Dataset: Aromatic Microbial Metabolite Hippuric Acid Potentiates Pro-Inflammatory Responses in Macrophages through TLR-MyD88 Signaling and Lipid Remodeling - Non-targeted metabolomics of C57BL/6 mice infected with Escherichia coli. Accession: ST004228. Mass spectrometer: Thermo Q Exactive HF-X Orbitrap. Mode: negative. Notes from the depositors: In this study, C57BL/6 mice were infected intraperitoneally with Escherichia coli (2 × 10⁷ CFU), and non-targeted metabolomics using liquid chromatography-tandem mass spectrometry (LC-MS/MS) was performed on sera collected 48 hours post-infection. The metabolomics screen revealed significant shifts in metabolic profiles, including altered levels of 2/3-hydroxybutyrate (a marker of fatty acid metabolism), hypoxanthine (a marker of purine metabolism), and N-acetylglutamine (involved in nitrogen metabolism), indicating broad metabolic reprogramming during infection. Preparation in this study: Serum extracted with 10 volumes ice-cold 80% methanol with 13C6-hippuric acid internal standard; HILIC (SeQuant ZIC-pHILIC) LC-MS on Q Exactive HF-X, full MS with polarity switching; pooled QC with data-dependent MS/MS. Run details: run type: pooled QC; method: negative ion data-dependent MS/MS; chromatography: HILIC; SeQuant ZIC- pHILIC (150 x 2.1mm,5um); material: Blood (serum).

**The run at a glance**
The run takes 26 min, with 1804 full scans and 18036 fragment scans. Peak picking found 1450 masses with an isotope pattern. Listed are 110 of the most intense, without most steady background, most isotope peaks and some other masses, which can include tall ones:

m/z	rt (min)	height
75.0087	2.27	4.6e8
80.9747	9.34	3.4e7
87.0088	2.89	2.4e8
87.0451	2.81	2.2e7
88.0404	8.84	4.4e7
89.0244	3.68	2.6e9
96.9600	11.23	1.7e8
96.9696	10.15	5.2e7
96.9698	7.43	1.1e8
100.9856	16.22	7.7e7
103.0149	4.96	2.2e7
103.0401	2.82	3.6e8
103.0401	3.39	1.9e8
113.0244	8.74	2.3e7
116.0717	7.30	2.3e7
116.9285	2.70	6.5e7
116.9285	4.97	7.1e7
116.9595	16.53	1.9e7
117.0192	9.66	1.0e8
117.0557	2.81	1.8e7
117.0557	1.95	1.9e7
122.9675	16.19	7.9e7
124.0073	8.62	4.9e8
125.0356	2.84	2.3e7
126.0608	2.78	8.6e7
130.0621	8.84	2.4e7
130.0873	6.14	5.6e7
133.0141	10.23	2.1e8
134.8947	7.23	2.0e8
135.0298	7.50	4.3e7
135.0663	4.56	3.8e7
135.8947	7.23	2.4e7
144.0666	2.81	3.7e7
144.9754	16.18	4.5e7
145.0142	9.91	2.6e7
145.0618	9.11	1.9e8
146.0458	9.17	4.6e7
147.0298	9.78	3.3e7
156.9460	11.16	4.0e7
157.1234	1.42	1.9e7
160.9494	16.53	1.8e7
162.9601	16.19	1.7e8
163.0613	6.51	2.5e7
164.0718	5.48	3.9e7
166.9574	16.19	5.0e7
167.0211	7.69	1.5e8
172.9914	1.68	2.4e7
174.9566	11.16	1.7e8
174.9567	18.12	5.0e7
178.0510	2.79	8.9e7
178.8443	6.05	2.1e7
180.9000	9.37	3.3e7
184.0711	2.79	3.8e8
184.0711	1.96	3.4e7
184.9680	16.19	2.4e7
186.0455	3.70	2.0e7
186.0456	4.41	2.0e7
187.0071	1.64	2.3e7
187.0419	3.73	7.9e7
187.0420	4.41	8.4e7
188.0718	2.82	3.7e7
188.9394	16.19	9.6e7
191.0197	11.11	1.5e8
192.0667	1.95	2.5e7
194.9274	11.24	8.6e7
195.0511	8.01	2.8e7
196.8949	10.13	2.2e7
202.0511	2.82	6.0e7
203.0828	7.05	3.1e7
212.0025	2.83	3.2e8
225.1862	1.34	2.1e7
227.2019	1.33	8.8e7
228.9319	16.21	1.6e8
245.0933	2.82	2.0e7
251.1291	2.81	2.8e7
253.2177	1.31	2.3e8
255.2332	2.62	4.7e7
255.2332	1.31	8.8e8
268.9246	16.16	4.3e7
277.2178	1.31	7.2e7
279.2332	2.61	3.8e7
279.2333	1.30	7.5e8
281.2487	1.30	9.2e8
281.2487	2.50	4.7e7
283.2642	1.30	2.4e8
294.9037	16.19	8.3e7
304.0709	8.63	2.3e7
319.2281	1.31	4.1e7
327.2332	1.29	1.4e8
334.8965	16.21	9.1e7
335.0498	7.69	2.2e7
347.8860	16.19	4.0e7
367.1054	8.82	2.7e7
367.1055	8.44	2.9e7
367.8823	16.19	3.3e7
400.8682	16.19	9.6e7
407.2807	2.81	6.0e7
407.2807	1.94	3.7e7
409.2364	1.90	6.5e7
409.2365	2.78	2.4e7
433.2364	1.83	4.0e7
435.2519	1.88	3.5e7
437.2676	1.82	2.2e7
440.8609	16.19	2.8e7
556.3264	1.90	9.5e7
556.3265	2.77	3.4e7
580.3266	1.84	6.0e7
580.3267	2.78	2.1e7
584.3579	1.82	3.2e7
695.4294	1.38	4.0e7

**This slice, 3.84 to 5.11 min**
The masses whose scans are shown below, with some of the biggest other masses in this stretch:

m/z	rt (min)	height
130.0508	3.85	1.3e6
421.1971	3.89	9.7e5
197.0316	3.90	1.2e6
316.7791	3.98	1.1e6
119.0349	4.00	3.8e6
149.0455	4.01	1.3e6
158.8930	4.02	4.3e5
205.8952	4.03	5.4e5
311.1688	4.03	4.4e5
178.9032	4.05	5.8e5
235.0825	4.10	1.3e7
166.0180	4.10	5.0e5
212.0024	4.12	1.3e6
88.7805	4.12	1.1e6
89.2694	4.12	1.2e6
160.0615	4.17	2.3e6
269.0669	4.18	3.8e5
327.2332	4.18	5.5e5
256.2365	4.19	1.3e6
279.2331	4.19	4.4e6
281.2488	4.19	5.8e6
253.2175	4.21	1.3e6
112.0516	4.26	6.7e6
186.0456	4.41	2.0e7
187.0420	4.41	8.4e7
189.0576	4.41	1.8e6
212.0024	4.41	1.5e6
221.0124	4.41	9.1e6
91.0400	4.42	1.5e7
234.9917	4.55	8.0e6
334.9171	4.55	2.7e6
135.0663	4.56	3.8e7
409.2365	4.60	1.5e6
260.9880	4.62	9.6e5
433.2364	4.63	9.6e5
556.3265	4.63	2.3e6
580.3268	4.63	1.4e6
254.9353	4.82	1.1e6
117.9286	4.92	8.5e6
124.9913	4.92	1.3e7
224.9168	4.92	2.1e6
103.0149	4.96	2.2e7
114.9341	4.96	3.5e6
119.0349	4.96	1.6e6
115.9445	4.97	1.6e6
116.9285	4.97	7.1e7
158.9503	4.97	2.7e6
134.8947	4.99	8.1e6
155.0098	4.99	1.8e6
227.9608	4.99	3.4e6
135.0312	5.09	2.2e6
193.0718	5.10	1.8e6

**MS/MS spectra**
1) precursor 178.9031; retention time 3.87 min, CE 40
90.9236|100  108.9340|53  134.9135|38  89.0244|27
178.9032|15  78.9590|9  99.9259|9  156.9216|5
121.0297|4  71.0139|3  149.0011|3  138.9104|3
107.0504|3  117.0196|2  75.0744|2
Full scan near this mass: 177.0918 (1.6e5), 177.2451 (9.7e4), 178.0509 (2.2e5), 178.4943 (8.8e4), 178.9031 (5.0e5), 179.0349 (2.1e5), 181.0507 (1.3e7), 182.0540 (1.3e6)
Likely inorganic or metal-containing ion. (p = 0.80)

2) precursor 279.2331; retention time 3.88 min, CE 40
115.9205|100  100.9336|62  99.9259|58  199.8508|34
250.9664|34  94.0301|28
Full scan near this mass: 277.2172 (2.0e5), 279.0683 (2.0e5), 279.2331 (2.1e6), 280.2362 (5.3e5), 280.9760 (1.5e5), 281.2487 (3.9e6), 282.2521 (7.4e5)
Tentative composition C18H31O2-. Much of the strong signal is not assigned to this ion.

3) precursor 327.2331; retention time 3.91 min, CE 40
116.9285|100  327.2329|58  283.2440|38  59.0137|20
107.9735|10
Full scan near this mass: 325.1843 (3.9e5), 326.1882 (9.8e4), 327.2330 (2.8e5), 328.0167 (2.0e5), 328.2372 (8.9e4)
Ion formula C22H31O2-; adduct and structure open.

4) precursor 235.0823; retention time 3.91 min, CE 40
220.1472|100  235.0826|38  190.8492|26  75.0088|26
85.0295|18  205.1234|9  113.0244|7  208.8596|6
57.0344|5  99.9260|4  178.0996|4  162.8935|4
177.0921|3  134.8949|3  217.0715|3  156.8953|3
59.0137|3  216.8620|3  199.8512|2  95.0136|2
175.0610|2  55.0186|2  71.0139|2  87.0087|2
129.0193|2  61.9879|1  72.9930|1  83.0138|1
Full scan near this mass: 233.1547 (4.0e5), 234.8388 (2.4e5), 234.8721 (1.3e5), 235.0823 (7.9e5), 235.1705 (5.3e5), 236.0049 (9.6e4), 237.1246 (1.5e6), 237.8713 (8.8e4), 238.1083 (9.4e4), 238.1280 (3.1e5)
Ion formula C9H15O7-; adduct and structure open. A better scan would help confirm this. Much of the strong signal is not assigned to this ion. The spectrum may be mixed.

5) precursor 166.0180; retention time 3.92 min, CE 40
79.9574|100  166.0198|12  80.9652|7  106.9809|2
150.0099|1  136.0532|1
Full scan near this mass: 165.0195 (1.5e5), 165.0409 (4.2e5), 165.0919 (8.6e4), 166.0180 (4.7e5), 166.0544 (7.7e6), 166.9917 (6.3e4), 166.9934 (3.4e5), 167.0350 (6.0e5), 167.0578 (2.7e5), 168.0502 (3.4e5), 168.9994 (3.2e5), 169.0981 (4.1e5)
Tentatively N-Acetyltaurine, CC(=O)NCCS(=O)(=O)O (C4H9NO4S, [M-H]-). (p = 0.66) The spectrum may be mixed.
Assigned peaks: m/z 166.0198 precursor; m/z 80.9652 HO3S- (loss of C4H7NO)
Possible structures for C4H9NO4S [M-H]- (probability): N-Acetyltaurine, CC(=O)NCCS(=O)(=O)O, p=0.66; 2-(2-oxoethylamino)ethanesulfonic acid, O=CCNCCS(=O)(=O)O, p=0.03; something else, p=0.31

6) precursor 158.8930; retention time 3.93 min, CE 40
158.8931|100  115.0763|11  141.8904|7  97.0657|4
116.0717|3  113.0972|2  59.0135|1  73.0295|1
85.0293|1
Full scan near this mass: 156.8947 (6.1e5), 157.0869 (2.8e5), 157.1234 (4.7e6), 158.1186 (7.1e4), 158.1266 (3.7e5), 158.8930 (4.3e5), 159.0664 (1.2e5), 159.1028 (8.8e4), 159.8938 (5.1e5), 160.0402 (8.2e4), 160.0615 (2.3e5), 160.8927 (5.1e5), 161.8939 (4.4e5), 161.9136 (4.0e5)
No confident formula. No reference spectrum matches.

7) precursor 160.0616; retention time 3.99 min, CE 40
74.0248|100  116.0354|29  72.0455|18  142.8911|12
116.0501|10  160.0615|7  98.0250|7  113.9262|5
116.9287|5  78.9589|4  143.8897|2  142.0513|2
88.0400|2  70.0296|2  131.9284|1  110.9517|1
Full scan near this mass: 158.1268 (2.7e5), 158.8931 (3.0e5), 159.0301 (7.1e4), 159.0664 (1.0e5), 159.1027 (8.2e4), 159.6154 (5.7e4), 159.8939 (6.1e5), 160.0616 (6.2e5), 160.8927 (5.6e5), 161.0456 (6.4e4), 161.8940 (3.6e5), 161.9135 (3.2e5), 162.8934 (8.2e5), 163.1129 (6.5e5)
Level 3: C6H11NO4 | [M-H]- | CC(=O)NC(C(=O)O)C(C)O or isomer.
Assigned peaks: m/z 160.0615 precursor; m/z 116.0354 C4H6NO3- (loss of C2H4O); m/z 98.0250 C4H4NO2- (loss of C2H6O2); m/z 74.0248 C2H4NO2- (loss of C4H6O2); m/z 72.0455 C3H6NO- (loss of C3H4O3); m/z 70.0296 C3H4NO- (loss of C3H6O3)

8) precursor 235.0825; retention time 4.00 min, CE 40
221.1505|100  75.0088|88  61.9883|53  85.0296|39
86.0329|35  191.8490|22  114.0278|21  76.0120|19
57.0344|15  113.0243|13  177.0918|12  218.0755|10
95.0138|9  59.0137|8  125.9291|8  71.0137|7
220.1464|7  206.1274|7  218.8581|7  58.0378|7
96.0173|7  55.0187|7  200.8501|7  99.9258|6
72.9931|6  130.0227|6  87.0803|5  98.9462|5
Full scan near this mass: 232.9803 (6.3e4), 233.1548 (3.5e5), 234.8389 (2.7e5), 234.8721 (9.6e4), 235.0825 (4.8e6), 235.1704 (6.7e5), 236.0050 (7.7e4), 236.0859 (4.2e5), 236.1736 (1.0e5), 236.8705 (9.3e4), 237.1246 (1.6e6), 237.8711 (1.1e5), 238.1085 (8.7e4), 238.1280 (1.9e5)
Ion formula C9H15O7-; adduct and structure open. Much of the strong signal is not assigned to this ion.

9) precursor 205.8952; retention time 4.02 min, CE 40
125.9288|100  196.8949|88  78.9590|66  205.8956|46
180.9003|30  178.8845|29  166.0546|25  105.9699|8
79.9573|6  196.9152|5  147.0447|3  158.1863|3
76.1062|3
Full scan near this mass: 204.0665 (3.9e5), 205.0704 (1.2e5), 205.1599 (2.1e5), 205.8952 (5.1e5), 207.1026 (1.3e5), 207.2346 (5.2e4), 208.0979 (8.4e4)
Likely inorganic or metal-containing ion. (p = 0.80)

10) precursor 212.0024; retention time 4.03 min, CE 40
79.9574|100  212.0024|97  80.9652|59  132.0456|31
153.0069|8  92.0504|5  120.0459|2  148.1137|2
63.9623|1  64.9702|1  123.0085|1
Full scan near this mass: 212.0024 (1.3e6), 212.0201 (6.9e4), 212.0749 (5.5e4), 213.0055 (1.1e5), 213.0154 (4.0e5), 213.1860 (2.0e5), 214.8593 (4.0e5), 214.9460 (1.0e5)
[M-H]- of Indoxyl sulfate (C8H7NO4S); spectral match. O=S(=O)(O)Oc1c[nH]c2ccccc12 Regioisomers cannot be ruled out by MS2.
Assigned peaks: m/z 212.0024 precursor; m/z 132.0456 C8H6NO- (*Oc1c[nH]c2ccccc12); m/z 120.0459 C7H6NO- (loss of CO3S); m/z 92.0504 C6H6N-; m/z 80.9652 HO3S-

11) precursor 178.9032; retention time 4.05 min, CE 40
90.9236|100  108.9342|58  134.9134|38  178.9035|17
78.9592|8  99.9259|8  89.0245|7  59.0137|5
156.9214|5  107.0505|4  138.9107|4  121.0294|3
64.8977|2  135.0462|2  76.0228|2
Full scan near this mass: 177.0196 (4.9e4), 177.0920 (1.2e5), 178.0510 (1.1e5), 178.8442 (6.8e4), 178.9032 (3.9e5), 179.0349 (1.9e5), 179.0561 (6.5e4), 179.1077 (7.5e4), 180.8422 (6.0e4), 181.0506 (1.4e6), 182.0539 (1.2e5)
Likely inorganic or metal-containing ion. (p = 0.80) The spectrum may be mixed.

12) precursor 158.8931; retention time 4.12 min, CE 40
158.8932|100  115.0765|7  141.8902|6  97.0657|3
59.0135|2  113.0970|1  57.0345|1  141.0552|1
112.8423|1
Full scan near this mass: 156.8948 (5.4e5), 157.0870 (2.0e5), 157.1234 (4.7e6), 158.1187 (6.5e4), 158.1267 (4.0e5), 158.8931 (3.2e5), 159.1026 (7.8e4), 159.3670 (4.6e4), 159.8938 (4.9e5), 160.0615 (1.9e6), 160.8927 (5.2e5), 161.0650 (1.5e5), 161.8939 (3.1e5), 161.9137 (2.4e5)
No confident formula. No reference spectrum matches.

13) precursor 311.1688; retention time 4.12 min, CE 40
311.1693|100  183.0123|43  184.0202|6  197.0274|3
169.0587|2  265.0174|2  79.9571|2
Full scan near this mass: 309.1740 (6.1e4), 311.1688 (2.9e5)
Ion C17H27O3S-, likely [M-H]- of C17H28O3S; structure open. (p = 0.99).
Assigned peaks: m/z 311.1693 precursor; m/z 197.0274 C9H9O3S-; m/z 184.0202 C8H8O3S-•; m/z 183.0123 C8H7O3S-
Possible structures for C17H28O3S [M-H]- (probability): 4-undecan-3-ylbenzenesulfonic acid, CCCCCCCCC(CC)c1ccc(S(=O)(=O)O)cc1, p=0.13; 4-undecan-6-ylbenzenesulfonic acid, CCCCCC(CCCCC)c1ccc(S(=O)(=O)O)cc1, p=0.11; C11-LAS, CCCCCCC(CCCC)c1ccc(S(=O)(=O)O)cc1, p=0.07; 4-undecan-2-ylbenzenesulfonic acid, CCCCCCCCCC(C)c1ccc(S(=O)(=O)O)cc1, p=0.07; something else, p=0.62

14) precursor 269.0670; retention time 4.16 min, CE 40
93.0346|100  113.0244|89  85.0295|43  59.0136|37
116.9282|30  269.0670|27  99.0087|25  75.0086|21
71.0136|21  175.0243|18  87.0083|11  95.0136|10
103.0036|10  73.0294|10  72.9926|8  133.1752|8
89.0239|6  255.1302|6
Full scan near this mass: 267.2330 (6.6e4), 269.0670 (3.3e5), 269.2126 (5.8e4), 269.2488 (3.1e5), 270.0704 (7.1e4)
[M-H]- of Phenyl glucuronide (C12H14O7); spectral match. O=C(O)C1OC(Oc2ccccc2)C(O)C(O)C1O No standard was run, so an isomer is possible.
Assigned peaks: m/z 269.0670 precursor; m/z 175.0243 C6H7O6- (loss of C6H6O); m/z 113.0244 C5H5O3-; m/z 103.0036 C3H3O4-; m/z 99.0087 C4H3O3-; m/z 95.0136 C5H3O2-; m/z 93.0346 C6H5O-; m/z 89.0239 C3H5O3-; m/z 87.0083 C3H3O3-; m/z 85.0295 C4H5O2-; m/z 75.0086 C2H3O3-; m/z 73.0294 C3H5O2-; m/z 72.9926 C2HO3-; m/z 71.0136 C3H3O2-; m/z 59.0136 C2H3O2-

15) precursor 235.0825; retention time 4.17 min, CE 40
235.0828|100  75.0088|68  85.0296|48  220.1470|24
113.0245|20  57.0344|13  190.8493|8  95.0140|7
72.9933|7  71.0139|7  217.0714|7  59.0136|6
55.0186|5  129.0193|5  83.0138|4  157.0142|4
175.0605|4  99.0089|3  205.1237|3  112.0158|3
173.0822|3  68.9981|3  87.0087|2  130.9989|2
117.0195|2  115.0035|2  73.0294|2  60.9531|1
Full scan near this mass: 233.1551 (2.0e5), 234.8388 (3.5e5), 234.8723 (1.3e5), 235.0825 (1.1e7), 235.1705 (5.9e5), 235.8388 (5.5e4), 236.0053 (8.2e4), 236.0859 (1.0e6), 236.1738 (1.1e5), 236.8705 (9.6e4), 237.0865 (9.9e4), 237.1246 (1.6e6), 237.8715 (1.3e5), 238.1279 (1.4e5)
Ion C9H15O7-, likely [M-H]- of C9H16O7; structure open. (p = 0.96).
Assigned peaks: m/z 235.0828 precursor; m/z 217.0714 C9H13O6- (loss of H2O); m/z 175.0605 C7H11O5- (loss of C2H4O2); m/z 157.0142 C6H5O5-; m/z 129.0193 C5H5O4-; m/z 113.0245 C5H5O3-; m/z 99.0089 C4H3O3-; m/z 95.0140 C5H3O2-; m/z 85.0296 C4H5O2-; m/z 83.0138 C4H3O2-; m/z 75.0088 C2H3O3-; m/z 72.9933 C2HO3-; m/z 71.0139 C3H3O2-; m/z 59.0136 C2H3O2-; m/z 57.0344 C3H5O-; m/z 55.0186 C3H3O-

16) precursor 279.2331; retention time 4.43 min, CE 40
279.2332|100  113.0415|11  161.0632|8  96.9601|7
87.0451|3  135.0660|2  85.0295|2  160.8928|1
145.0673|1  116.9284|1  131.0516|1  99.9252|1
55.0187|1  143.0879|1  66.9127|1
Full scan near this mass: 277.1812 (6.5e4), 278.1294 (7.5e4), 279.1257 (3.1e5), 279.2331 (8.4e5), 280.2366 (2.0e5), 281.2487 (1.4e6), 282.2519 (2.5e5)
No confident formula. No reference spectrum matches.

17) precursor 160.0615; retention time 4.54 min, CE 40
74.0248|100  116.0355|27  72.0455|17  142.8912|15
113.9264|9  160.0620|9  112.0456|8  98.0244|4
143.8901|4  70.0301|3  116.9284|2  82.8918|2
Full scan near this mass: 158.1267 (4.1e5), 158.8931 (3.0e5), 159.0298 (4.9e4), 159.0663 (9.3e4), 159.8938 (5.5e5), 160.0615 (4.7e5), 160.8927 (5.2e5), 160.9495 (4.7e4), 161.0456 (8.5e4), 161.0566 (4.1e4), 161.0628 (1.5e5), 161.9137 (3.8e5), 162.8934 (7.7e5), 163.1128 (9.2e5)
[M-H]- of C6H11NO4; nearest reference CC(=O)NC(C(=O)O)C(C)O, or a close isomer.
Assigned peaks: m/z 160.0620 precursor; m/z 116.0355 C4H6NO3- (loss of C2H4O); m/z 98.0244 C4H4NO2- (loss of C2H6O2); m/z 74.0248 C2H4NO2- (loss of C4H6O2); m/z 72.0455 C3H6NO- (loss of C3H4O3); m/z 70.0301 C3H4NO- (loss of C3H6O3)

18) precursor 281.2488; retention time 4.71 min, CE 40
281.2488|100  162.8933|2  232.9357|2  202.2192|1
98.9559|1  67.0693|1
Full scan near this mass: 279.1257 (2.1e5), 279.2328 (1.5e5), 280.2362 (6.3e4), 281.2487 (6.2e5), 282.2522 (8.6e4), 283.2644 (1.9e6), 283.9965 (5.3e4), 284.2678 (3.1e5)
Tentative composition C18H33O2-.

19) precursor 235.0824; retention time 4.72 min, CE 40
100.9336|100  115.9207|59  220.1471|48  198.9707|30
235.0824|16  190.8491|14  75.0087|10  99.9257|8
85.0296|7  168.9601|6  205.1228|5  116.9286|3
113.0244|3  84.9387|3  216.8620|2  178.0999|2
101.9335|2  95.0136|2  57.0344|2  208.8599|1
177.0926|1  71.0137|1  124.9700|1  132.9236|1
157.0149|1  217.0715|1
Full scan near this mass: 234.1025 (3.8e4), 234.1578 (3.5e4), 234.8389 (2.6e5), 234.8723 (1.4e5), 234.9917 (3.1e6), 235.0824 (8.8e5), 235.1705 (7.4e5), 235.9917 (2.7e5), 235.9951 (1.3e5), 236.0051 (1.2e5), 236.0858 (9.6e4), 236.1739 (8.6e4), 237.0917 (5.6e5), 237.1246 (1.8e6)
Ion C9H15O7-, likely [M-H]- of C9H16O7; structure open. Much of the strong signal is not assigned to this ion. The spectrum may be mixed.

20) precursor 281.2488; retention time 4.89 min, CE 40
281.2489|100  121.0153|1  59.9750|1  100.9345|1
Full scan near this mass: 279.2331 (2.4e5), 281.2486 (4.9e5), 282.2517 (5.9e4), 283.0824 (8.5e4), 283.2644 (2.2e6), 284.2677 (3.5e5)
Tentative composition C18H33O2-.

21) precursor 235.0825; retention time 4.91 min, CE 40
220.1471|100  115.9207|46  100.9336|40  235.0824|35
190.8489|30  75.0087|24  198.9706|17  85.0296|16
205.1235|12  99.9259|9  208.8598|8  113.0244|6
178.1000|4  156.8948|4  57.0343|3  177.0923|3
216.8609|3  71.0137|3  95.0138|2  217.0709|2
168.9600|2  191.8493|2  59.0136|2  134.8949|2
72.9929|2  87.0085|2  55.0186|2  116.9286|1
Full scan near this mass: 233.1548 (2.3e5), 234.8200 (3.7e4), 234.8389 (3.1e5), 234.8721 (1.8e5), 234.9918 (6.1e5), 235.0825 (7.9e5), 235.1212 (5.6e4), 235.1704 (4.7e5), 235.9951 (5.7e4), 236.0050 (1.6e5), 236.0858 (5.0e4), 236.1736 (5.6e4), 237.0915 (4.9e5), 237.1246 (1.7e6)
Ion C9H15O7-, likely [M-H]- of C9H16O7; structure open. Much of the strong signal is not assigned to this ion. The spectrum may be mixed.

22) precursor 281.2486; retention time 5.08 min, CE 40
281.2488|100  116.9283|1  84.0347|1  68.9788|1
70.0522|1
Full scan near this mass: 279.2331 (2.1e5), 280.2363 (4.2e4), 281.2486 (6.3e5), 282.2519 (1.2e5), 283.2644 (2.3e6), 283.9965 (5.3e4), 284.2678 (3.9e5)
Ion C18H33O2-, likely [M-H]- of C18H34O2; structure open.

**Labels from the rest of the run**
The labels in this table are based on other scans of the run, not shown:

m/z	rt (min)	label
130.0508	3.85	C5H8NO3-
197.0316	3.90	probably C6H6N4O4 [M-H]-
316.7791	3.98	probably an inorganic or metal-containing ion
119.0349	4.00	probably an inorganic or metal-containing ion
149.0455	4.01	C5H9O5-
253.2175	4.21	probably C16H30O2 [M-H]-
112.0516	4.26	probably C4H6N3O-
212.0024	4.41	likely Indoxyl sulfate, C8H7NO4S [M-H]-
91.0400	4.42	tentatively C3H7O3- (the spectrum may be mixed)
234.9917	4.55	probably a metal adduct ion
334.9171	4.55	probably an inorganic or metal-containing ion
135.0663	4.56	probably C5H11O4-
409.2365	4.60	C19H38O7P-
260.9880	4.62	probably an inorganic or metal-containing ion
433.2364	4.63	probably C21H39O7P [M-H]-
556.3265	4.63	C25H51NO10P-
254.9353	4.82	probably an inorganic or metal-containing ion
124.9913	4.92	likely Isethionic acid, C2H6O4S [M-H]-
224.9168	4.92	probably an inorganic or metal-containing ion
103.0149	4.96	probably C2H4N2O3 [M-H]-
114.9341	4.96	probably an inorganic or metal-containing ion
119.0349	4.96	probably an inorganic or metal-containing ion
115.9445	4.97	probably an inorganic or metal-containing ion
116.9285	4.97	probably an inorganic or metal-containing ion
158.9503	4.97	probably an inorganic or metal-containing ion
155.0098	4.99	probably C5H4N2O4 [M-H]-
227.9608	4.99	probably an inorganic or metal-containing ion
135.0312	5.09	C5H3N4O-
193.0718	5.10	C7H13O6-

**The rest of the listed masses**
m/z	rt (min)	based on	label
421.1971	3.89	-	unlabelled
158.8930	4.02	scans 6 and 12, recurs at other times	unlabelled (perhaps background, or a peak's tail)
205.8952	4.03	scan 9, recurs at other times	probably an inorganic or metal-containing ion (perhaps background, or a peak's tail)
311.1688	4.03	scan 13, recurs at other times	probably C17H28O3S [M-H]- (perhaps background, or a peak's tail)
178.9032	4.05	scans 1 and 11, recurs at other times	probably an inorganic or metal-containing ion (perhaps background, or a peak's tail)
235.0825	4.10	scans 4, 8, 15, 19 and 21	probably C9H16O7 [M-H]-
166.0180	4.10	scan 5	tentatively N-Acetyltaurine, C4H9NO4S [M-H]- (the spectrum may be mixed)
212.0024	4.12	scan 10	putatively Indoxyl sulfate, C8H7NO4S [M-H]-
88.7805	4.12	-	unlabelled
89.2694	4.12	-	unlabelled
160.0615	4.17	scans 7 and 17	tentatively CC(=O)NC(C(=O)O)C(C)O or an isomer, C6H11NO4 [M-H]-
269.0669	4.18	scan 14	putatively Phenyl glucuronide or an isomer, C12H14O7 [M-H]-
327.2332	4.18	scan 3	probably C22H31O2-
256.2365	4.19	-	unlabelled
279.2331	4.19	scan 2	tentatively C18H31O2- (the spectrum may be mixed)
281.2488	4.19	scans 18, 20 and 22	probably C18H34O2 [M-H]-
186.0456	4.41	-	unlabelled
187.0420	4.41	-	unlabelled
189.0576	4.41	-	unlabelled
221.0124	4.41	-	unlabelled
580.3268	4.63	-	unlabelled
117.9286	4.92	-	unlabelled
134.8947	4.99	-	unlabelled